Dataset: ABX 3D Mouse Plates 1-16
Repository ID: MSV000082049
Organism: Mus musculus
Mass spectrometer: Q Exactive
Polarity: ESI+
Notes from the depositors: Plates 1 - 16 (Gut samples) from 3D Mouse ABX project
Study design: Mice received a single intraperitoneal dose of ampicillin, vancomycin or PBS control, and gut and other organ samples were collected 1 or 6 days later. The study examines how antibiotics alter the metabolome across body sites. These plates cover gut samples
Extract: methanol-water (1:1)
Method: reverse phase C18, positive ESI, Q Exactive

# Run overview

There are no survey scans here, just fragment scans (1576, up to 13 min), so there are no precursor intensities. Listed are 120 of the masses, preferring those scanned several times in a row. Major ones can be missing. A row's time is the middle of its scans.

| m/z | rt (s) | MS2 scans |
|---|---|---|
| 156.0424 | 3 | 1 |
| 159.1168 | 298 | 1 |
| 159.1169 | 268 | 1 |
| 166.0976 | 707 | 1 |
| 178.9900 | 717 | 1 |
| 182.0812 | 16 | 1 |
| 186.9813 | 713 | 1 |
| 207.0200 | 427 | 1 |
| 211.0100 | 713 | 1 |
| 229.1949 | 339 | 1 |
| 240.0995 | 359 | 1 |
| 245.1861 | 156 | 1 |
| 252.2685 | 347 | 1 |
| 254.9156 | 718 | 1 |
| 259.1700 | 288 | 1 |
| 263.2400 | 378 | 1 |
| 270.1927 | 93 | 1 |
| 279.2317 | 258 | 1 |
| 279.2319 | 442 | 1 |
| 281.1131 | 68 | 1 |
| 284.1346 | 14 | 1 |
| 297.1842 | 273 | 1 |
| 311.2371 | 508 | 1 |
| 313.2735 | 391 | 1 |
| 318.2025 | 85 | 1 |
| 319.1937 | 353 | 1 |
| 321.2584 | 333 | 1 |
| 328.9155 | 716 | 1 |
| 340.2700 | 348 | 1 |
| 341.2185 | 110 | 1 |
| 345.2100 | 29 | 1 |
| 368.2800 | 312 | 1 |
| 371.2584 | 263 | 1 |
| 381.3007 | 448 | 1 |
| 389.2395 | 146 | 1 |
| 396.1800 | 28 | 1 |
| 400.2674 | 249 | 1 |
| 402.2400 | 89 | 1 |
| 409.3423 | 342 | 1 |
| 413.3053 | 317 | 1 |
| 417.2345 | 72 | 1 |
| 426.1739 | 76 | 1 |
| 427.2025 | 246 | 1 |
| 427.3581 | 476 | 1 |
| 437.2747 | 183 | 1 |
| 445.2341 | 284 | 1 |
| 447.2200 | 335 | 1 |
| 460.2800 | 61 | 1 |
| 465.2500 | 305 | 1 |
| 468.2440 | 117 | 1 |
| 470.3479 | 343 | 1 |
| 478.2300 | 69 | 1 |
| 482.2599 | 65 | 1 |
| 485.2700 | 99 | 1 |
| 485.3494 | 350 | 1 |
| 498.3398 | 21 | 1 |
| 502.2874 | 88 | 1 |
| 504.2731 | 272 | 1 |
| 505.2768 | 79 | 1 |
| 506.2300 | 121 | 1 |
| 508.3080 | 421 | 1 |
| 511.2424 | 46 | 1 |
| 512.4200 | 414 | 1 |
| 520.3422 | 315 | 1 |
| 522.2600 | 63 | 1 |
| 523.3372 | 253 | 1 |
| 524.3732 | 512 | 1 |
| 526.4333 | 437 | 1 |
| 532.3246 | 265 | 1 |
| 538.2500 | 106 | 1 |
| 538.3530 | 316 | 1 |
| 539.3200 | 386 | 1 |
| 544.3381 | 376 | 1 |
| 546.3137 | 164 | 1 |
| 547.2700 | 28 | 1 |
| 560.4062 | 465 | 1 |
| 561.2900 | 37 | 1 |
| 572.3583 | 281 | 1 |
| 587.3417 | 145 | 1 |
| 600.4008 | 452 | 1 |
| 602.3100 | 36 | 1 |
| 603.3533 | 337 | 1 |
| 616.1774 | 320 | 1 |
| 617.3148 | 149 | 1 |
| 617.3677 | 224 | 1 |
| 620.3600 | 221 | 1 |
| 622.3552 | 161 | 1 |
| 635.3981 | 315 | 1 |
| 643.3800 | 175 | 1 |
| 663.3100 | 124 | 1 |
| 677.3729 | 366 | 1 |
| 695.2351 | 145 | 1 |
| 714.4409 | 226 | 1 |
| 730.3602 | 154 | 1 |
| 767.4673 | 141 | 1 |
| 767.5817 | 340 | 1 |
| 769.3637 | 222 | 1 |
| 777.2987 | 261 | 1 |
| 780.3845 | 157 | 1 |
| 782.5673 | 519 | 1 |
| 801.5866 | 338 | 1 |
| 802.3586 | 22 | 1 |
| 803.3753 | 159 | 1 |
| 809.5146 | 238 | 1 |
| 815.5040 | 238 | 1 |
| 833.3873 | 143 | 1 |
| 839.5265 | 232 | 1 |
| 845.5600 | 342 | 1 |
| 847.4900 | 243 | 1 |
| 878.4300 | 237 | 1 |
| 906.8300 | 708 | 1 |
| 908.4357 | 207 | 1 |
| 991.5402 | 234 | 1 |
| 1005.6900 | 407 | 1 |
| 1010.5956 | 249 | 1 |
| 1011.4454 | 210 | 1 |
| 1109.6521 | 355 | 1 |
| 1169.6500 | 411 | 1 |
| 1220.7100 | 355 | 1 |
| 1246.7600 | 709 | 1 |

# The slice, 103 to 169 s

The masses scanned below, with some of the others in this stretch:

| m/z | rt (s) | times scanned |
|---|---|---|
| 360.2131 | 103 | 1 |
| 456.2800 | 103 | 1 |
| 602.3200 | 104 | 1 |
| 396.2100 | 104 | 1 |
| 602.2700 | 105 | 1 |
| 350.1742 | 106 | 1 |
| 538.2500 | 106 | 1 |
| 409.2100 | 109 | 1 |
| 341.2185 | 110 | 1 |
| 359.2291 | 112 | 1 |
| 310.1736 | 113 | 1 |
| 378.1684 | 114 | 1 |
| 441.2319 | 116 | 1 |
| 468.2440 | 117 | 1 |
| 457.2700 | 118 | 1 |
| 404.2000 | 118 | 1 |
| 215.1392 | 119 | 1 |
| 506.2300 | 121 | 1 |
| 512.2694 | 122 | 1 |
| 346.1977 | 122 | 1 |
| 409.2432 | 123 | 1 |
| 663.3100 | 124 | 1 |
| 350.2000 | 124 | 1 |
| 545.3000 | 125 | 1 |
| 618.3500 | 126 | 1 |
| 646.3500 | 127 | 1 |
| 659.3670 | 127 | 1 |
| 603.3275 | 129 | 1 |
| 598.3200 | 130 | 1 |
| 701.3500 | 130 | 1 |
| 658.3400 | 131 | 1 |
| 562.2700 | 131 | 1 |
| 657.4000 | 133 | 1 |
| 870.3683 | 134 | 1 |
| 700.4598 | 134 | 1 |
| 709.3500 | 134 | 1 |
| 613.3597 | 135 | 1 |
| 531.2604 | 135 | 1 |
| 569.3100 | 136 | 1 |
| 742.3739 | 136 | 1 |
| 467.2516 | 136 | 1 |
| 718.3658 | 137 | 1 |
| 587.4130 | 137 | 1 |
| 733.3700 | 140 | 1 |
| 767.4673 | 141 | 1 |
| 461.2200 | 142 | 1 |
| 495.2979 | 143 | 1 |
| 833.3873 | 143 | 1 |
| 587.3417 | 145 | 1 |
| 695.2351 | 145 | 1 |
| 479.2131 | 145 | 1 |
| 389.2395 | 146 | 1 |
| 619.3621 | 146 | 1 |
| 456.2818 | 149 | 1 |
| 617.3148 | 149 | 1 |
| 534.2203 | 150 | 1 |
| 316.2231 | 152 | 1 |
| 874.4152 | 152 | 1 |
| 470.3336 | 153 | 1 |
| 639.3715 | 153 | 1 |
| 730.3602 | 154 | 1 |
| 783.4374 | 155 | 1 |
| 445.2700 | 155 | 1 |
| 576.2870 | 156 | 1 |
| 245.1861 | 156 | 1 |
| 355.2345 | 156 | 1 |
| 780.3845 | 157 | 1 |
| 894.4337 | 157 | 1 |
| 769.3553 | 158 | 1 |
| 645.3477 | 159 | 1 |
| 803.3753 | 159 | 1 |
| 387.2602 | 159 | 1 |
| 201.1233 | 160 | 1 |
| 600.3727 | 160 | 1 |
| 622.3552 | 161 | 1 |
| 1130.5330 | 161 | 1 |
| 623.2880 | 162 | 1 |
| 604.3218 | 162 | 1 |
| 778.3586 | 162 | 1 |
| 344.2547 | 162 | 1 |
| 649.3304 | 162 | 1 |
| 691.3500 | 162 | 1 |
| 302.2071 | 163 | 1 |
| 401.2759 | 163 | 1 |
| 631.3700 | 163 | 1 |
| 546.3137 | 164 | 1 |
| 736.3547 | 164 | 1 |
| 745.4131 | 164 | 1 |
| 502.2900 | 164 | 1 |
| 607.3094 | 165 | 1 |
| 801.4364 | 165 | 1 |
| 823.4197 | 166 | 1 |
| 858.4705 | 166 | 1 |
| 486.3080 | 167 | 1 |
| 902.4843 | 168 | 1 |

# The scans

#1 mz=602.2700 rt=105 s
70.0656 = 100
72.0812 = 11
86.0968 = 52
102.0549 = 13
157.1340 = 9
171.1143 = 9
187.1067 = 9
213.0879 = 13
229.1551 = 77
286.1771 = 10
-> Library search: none. Formula: undetermined. By mass alone: 157.1340 C8H17N2O+, 102.0549 C4H8NO2+, 86.0968 C5H12N+, 72.0812 C4H10N+, 70.0656 C4H8N+.

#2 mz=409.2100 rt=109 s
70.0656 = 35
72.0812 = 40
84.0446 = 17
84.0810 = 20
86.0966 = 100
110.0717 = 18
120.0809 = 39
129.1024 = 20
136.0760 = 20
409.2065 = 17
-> [M+H]+ of C19H28N4O6; a weak lead is Asn-Ile-Tyr, CCC(C)C(NC(=O)C(N)CC(N)=O)C(=O)NC(Cc1ccc(O)cc1)C(=O)O or something close to it. Class: Polypeptides.
Peak assignments: 409.2065: C19H29N4O6+ (precursor); 136.0760: C8H10NO+; 129.1024: C6H13N2O+; 120.0809: C8H10N+; 110.0717: C5H8N3+; 86.0966: C5H12N+; 84.0810: C5H10N+; 84.0446: C4H6NO+; 72.0812: C4H10N+; 70.0656: C4H8N+
Candidates for C19H28N4O6 [M+H]+, with the chance of each: Asn-Ile-Tyr, CCC(C)C(NC(=O)C(N)CC(N)=O)C(=O)NC(Cc1ccc(O)cc1)C(=O)O (0.17); Asn-Leu-Tyr, CC(C)CC(NC(=O)C(N)CC(N)=O)C(=O)NC(Cc1ccc(O)cc1)C(=O)O (0.04); Ile-Asn-Tyr, CCC(C)C(N)C(=O)NC(CC(N)=O)C(=O)NC(Cc1ccc(O)cc1)C(=O)O (0.04); something else (0.75)

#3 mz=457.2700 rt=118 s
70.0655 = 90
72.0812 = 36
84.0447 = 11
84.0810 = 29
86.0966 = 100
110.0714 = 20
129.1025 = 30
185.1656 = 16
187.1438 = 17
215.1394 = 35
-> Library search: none. Ranked ion formulas (unconfirmed): C26H37N2O5+ 0.66. Assuming C26H37N2O5+: fragments: 215.1394 C10H19N2O3+, 187.1438 C9H19N2O2+, 185.1656 C10H21N2O+, 129.1025 C6H13N2O+, 86.0966 C5H12N+, 84.0810 C5H10N+, 84.0447 C4H6NO+, 72.0812 C4H10N+, 70.0655 C4H8N+.

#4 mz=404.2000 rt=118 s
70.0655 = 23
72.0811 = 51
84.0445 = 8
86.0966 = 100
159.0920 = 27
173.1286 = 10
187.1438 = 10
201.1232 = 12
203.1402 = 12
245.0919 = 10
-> Tentative composition C20H27N4O5+. What was isolated is the M+1 isotope of that ion.

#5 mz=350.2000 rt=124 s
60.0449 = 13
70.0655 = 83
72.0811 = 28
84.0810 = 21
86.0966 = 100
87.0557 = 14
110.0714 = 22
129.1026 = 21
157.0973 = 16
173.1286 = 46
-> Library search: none. Formula: undetermined. By mass alone: 129.1026 C6H13N2O+, 110.0714 C5H8N3+, 87.0557 C3H7N2O+, 86.0966 C5H12N+, 84.0810 C5H10N+, 72.0811 C4H10N+, 70.0655 C4H8N+, 60.0449 C2H6NO+.

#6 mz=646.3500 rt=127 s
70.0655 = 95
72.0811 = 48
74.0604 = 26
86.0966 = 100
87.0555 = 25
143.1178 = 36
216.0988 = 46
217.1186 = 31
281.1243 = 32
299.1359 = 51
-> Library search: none. Formula: undetermined. By mass alone: 143.1178 C7H15N2O+, 87.0555 C3H7N2O+, 86.0966 C5H12N+, 74.0604 C3H8NO+, 72.0811 C4H10N+, 70.0655 C4H8N+.

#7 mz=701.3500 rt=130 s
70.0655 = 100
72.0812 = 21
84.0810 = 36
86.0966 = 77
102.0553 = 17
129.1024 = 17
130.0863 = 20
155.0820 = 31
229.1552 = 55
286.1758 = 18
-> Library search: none. Formula: undetermined. By mass alone: 155.0820 C7H11N2O2+, 130.0863 C6H12NO2+, 129.1024 C6H13N2O+, 102.0553 C4H8NO2+, 86.0966 C5H12N+, 84.0810 C5H10N+, 72.0812 C4H10N+, 70.0655 C4H8N+.

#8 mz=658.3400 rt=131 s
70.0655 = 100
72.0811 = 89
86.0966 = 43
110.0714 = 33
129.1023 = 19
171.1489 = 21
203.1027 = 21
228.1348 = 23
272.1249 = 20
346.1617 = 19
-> Tentative composition C28H48N7O11+. Another ion of the same compound would help confirm this.
Peak assignments: 228.1348: C10H18N3O3+; 203.1027: C8H15N2O4+; 171.1489: C9H19N2O+; 129.1023: C6H13N2O+; 110.0714: C5H8N3+; 86.0966: C5H12N+; 72.0811: C4H10N+; 70.0655: C4H8N+

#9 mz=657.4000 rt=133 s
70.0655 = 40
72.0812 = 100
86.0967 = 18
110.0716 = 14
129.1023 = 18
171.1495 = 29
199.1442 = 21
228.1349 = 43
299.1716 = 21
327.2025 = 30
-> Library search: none. Formula: undetermined. By mass alone: 171.1495 C9H19N2O+, 129.1023 C6H13N2O+, 110.0716 C5H8N3+, 86.0967 C5H12N+, 72.0812 C4H10N+, 70.0655 C4H8N+.

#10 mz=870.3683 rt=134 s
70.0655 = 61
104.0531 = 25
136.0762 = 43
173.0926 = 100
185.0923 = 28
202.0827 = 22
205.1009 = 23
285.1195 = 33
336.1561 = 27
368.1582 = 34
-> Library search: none. Formula: undetermined. By mass alone: 173.0926 C7H13N2O3+, 136.0762 C8H10NO+, 70.0655 C4H8N+.

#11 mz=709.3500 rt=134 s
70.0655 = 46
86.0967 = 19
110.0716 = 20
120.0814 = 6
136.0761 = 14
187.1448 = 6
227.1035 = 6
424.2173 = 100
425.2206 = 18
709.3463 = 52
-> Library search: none. Formula: undetermined. By mass alone: 136.0761 C8H10NO+, 120.0814 C8H10N+, 110.0716 C5H8N3+, 86.0967 C5H12N+, 70.0655 C4H8N+.

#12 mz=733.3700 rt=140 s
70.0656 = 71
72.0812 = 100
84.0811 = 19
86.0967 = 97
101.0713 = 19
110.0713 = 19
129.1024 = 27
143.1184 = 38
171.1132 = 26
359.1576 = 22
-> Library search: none. Ranked ion formulas (unconfirmed): C41H53N2O10+ 0.19. By mass alone: 171.1132 C8H15N2O2+, 143.1184 C7H15N2O+, 129.1024 C6H13N2O+, 110.0713 C5H8N3+, 101.0713 C4H9N2O+, 86.0967 C5H12N+, 84.0811 C5H10N+, 72.0812 C4H10N+, 70.0656 C4H8N+.

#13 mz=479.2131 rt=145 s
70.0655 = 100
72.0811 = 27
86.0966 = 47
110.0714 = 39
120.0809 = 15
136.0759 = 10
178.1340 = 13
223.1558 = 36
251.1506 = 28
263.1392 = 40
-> Tentative composition C22H31N4O8+. Another ion of the same compound would help confirm this.
Peak assignments: 263.1392: C14H19N2O3+; 251.1506: C12H19N4O2+; 223.1558: C11H19N4O+; 178.1340: C10H16N3+; 136.0759: C8H10NO+; 120.0809: C8H10N+; 110.0714: C5H8N3+; 86.0966: C5H12N+; 72.0811: C4H10N+; 70.0655: C4H8N+

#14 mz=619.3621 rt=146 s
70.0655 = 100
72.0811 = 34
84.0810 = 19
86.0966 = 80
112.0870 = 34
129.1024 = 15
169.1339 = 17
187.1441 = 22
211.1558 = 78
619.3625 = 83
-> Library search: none. Ranked ion formulas (unconfirmed): C37H48N4NaO3+ 0.11. By mass alone: 169.1339 C9H17N2O+, 129.1024 C6H13N2O+, 112.0870 C5H10N3+, 86.0966 C5H12N+, 84.0810 C5H10N+, 72.0811 C4H10N+, 70.0655 C4H8N+.

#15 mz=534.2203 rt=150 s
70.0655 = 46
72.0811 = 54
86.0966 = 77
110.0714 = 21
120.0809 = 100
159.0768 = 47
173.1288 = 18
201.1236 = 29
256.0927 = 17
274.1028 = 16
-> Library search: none. Ranked ion formulas (unconfirmed): C24H32N5O9+ 0.10. By mass alone: 173.1288 C8H17N2O2+, 159.0768 C6H11N2O3+, 120.0809 C8H10N+, 110.0714 C5H8N3+, 86.0966 C5H12N+, 72.0811 C4H10N+, 70.0655 C4H8N+.

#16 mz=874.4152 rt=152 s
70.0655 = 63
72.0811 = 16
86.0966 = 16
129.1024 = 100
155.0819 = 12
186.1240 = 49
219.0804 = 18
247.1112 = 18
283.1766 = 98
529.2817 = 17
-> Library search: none. Formula: undetermined. By mass alone: 155.0819 C7H11N2O2+, 129.1024 C6H13N2O+, 86.0966 C5H12N+, 72.0811 C4H10N+, 70.0655 C4H8N+.

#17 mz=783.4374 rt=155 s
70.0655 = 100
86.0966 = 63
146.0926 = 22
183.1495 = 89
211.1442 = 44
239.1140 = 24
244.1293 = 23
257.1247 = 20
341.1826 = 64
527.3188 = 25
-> Ion C34H59N10O11+, likely [M+H]+ of C34H58N10O11; structure open. Class: Polypeptides.
Peak assignments: 257.1247: C10H17N4O4+; 244.1293: C10H18N3O4+; 239.1140: C10H15N4O3+; 211.1442: C11H19N2O2+; 183.1495: C10H19N2O+; 146.0926: C5H12N3O2+; 86.0966: C5H12N+; 70.0655: C4H8N+

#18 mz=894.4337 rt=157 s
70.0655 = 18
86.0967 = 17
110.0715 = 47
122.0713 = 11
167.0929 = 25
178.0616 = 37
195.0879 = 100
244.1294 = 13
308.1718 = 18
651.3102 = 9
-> Tentative composition C38H60N11O14+.
Peak assignments: 244.1294: C10H18N3O4+; 195.0879: C8H11N4O2+; 178.0616: C8H8N3O2+; 167.0929: C7H11N4O+; 122.0713: C6H8N3+; 110.0715: C5H8N3+; 86.0967: C5H12N+; 70.0655: C4H8N+

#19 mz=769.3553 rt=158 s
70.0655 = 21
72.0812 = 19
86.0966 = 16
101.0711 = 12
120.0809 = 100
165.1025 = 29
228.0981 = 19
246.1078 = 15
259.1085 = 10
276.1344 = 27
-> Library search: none. Formula: undetermined. By mass alone: 165.1025 C9H13N2O+, 120.0809 C8H10N+, 101.0711 C4H9N2O+, 86.0966 C5H12N+, 72.0812 C4H10N+, 70.0655 C4H8N+.

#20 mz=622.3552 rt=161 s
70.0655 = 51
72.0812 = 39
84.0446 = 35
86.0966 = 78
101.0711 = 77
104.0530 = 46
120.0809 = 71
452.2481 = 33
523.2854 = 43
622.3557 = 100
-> Tentative composition C29H48N7O8+. Another ion of the same compound would help confirm this.
Peak assignments: 622.3557: C29H48N7O8+ (precursor); 452.2481: C16H34N7O8+ (loss of C13H14); 120.0809: C8H10N+; 101.0711: C4H9N2O+; 86.0966: C5H12N+; 84.0446: C4H6NO+; 72.0812: C4H10N+; 70.0655: C4H8N+

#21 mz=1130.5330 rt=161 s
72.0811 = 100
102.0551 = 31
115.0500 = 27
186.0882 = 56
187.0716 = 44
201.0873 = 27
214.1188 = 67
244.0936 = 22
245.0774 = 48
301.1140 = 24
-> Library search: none. Formula: undetermined. By mass alone: 115.0500 C4H7N2O2+, 102.0551 C4H8NO2+, 72.0811 C4H10N+.

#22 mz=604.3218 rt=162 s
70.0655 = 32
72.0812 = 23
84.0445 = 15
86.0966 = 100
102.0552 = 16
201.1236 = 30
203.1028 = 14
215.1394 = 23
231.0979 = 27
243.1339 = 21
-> Ion C26H46N5O11+, likely [M+H]+ of C26H45N5O11; structure open.
Peak assignments: 243.1339: C11H19N2O4+; 231.0979: C9H15N2O5+; 215.1394: C10H19N2O3+; 203.1028: C8H15N2O4+; 201.1236: C9H17N2O3+; 102.0552: C4H8NO2+; 86.0966: C5H12N+; 84.0445: C4H6NO+; 72.0812: C4H10N+; 70.0655: C4H8N+

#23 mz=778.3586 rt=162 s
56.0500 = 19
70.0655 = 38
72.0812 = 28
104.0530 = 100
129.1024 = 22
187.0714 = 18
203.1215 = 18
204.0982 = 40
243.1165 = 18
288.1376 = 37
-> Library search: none. Formula: undetermined. By mass alone: 129.1024 C6H13N2O+, 72.0812 C4H10N+, 70.0655 C4H8N+, 56.0500 C3H6N+.

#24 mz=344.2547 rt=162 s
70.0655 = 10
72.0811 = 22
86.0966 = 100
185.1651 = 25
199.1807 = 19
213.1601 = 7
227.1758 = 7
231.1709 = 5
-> [M+H]+ of C17H33N3O4; a weak lead is Val-Leu-Ile, CCC(C)C(NC(=O)C(CC(C)C)NC(=O)C(N)C(C)C)C(=O)O or something close to it. Class: Polypeptides.
Peak assignments: 231.1709: C11H23N2O3+ (loss of C6H11NO); 227.1758: C12H23N2O2+ (loss of C5H11NO2); 213.1601: C11H21N2O2+ (loss of C6H13NO2); 199.1807: C11H23N2O+ (loss of C6H11NO3); 185.1651: C10H21N2O+ (loss of C7H13NO3); 86.0966: C5H12N+; 72.0811: C4H10N+; 70.0655: C4H8N+

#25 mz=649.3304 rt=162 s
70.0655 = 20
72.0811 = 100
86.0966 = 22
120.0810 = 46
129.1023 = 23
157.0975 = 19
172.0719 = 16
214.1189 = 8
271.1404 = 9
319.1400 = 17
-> Ion C29H45N8O9+, likely [M+H]+ of C29H44N8O9; structure open.
Peak assignments: 271.1404: C11H19N4O4+; 214.1189: C9H16N3O3+; 172.0719: C6H10N3O3+; 157.0975: C7H13N2O2+; 129.1023: C6H13N2O+; 120.0810: C8H10N+; 86.0966: C5H12N+; 72.0811: C4H10N+; 70.0655: C4H8N+

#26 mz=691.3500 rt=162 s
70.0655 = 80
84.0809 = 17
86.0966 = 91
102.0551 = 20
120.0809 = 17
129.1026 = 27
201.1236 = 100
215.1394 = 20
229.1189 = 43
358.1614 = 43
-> Ion C29H51N6O13+, likely [M+H]+ of C29H50N6O13; structure open.
Peak assignments: 358.1614: C15H24N3O7+; 229.1189: C10H17N2O4+; 215.1394: C10H19N2O3+; 201.1236: C9H17N2O3+; 129.1026: C6H13N2O+; 120.0809: C8H10N+; 102.0551: C4H8NO2+; 86.0966: C5H12N+; 84.0809: C5H10N+; 70.0655: C4H8N+

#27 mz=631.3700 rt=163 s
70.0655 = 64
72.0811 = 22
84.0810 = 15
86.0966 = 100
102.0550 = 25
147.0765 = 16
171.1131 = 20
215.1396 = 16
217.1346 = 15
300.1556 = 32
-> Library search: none. Ranked ion formulas (unconfirmed): C33H51N4O8+ 0.19. By mass alone: 171.1131 C8H15N2O2+, 147.0765 C5H11N2O3+, 102.0550 C4H8NO2+, 86.0966 C5H12N+, 84.0810 C5H10N+, 72.0811 C4H10N+, 70.0655 C4H8N+.

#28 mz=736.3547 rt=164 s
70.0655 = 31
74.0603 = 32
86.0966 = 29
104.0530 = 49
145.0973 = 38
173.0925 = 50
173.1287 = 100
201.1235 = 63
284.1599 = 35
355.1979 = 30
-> Tentative composition C30H54N7O12S+.
Peak assignments: 201.1235: C9H17N2O3+; 173.1287: C8H17N2O2+; 173.0925: C7H13N2O3+; 145.0973: C6H13N2O2+; 104.0530: C4H10NS+; 86.0966: C5H12N+; 74.0603: C3H8NO+; 70.0655: C4H8N+

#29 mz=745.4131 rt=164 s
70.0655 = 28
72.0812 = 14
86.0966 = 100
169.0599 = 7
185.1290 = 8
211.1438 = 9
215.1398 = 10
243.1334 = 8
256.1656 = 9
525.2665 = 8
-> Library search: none. Formula: undetermined. By mass alone: 86.0966 C5H12N+, 72.0812 C4H10N+, 70.0655 C4H8N+.

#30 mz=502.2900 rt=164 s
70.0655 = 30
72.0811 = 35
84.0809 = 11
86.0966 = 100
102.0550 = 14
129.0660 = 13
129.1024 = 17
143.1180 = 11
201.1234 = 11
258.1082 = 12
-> Tentative composition C22H40N5O8+.
Peak assignments: 258.1082: C10H16N3O5+; 201.1234: C9H17N2O3+; 143.1180: C7H15N2O+; 129.1024: C6H13N2O+; 129.0660: C5H9N2O2+; 102.0550: C4H8NO2+; 86.0966: C5H12N+; 84.0809: C5H10N+; 72.0811: C4H10N+; 70.0655: C4H8N+

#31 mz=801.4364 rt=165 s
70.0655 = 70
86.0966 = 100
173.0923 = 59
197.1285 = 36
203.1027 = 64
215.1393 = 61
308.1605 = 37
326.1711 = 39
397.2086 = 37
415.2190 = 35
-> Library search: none. Formula: undetermined. By mass alone: 173.0923 C7H13N2O3+, 86.0966 C5H12N+, 70.0655 C4H8N+.

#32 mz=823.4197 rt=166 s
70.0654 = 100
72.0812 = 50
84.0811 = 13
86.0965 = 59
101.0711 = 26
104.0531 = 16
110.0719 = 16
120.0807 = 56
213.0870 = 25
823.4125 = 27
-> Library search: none. Formula: undetermined. By mass alone: 120.0807 C8H10N+, 101.0711 C4H9N2O+, 86.0965 C5H12N+, 84.0811 C5H10N+, 72.0812 C4H10N+, 70.0654 C4H8N+.

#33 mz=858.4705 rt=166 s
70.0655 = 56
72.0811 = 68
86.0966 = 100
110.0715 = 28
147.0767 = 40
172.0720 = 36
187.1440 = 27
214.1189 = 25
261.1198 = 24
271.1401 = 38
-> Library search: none. Formula: undetermined. By mass alone: 172.0720 C6H10N3O3+, 147.0767 C5H11N2O3+, 110.0715 C5H8N3+, 86.0966 C5H12N+, 72.0811 C4H10N+, 70.0655 C4H8N+.

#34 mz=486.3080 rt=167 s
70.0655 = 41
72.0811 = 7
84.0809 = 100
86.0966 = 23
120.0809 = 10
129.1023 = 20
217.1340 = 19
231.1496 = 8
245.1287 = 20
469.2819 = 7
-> Ion C26H40N5O4+, likely [M+H]+ of C26H39N5O4; structure open. Class: Carboxylic acids and derivatives.
Peak assignments: 469.2819: C26H37N4O4+ (loss of NH3); 245.1287: C14H17N2O2+; 231.1496: C14H19N2O+; 217.1340: C13H17N2O+; 129.1023: C6H13N2O+; 120.0809: C8H10N+; 86.0966: C5H12N+; 84.0809: C5H10N+; 72.0811: C4H10N+; 70.0655: C4H8N+
Candidates for C26H39N5O4 [M+H]+, with the chance of each: CC(C)CC1NC(=O)C(CCCCN)NC(=O)C(Cc2ccccc2)NC(=O)C2CCCN2C1=O (in silico) (0.08); CCC(C)C1NC(=O)C(CCCCN)NC(=O)C(Cc2ccccc2)NC(=O)C2CCCN2C1=O (in silico) (0.06); something else (0.86)

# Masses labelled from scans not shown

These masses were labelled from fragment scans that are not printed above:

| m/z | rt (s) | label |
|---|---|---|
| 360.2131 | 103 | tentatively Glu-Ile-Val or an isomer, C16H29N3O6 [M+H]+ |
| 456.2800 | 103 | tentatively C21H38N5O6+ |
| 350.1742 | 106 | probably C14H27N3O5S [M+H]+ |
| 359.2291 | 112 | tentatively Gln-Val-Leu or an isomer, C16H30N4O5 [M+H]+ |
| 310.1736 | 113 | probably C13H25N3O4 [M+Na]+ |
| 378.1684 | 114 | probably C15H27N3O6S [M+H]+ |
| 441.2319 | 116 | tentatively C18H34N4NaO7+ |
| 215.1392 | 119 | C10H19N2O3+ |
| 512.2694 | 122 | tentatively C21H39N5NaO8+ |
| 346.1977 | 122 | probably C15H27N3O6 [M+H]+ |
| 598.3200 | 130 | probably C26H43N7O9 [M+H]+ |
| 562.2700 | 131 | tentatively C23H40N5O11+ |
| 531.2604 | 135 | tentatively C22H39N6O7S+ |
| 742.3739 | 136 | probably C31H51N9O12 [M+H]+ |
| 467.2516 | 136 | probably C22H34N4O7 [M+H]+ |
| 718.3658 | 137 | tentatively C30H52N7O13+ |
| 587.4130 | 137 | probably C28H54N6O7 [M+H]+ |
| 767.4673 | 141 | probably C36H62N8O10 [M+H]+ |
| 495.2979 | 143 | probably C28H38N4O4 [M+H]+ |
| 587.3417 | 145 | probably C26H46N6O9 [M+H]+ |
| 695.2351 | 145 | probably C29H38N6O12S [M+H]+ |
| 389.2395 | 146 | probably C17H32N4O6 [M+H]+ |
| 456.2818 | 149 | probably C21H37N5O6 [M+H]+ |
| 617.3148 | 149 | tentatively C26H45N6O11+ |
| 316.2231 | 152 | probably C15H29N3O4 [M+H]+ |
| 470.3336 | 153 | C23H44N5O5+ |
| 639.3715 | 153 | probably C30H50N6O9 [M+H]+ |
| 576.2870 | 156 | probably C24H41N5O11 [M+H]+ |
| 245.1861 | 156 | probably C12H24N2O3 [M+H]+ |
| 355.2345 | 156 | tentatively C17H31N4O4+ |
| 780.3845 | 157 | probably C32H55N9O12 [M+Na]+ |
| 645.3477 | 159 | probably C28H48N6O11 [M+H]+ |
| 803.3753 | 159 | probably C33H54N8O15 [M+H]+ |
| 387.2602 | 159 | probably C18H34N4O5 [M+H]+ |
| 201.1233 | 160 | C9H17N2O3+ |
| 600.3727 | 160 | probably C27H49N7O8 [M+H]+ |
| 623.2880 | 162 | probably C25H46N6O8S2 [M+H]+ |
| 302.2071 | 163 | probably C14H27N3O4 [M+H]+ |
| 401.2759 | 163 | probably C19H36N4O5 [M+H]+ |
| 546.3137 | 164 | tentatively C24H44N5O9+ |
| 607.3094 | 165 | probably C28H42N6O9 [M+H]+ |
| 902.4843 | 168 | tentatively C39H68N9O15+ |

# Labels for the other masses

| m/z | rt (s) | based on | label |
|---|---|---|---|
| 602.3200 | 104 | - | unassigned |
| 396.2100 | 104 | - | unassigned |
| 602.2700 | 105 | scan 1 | unassigned |
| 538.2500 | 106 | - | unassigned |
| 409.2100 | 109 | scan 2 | tentatively Asn-Ile-Tyr or an isomer, C19H28N4O6 [M+H]+ |
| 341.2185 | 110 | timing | probably [M+H-H2O]+ of the molecule that gives 359.2291 (tentatively Gln-Val-Leu or an isomer) |
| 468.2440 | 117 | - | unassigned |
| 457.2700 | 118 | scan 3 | unassigned |
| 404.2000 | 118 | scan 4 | perhaps an isotope peak of C20H27N4O5+ |
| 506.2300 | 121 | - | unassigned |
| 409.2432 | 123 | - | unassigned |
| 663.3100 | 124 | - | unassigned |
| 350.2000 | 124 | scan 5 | unassigned |
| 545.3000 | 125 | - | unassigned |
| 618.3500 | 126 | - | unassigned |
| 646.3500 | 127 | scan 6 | unassigned |
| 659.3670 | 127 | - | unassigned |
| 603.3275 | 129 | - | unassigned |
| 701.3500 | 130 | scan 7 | unassigned |
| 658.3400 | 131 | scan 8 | tentatively C28H48N7O11+ |
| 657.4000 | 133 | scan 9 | unassigned |
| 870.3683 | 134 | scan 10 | unassigned |
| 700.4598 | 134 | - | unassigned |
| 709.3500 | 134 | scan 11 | unassigned |
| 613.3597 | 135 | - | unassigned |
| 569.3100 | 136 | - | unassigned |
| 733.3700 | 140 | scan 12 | unassigned |
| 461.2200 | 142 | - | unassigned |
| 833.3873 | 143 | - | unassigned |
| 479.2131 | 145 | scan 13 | tentatively C22H31N4O8+ |
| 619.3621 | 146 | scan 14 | unassigned |
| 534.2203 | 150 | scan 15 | unassigned |
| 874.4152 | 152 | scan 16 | unassigned |
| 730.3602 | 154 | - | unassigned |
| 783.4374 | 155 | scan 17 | probably C34H58N10O11 [M+H]+ |
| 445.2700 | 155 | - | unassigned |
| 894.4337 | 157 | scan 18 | tentatively C38H60N11O14+ |
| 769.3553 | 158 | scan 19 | unassigned |
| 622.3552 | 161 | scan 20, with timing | tentatively C29H48N7O8+, though it may just be [M+Na]+ of the molecule that gives 600.3727 (C27H49N7O8) |
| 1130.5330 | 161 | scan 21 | unassigned |
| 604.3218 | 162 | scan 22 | probably C26H45N5O11 [M+H]+ |
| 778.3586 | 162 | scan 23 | unassigned |
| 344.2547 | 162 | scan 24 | tentatively Val-Leu-Ile or an isomer, C17H33N3O4 [M+H]+ |
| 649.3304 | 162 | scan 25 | probably C29H44N8O9 [M+H]+ |
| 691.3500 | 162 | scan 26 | probably C29H50N6O13 [M+H]+ |
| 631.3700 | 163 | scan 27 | unassigned |
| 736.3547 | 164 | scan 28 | tentatively C30H54N7O12S+ |
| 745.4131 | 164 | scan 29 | unassigned |
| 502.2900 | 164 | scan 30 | tentatively C22H40N5O8+ |
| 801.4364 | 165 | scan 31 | unassigned |
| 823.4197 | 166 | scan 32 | unassigned |
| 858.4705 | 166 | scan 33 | unassigned |
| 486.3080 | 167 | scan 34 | probably C26H39N5O4 [M+H]+ |

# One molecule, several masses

- At 112 s, 2 masses probably come from one molecule, tentatively Gln-Val-Leu or an isomer (C16H30N4O5): 359.2291 [M+H]+ and 341.2185 [M+H-H2O]+.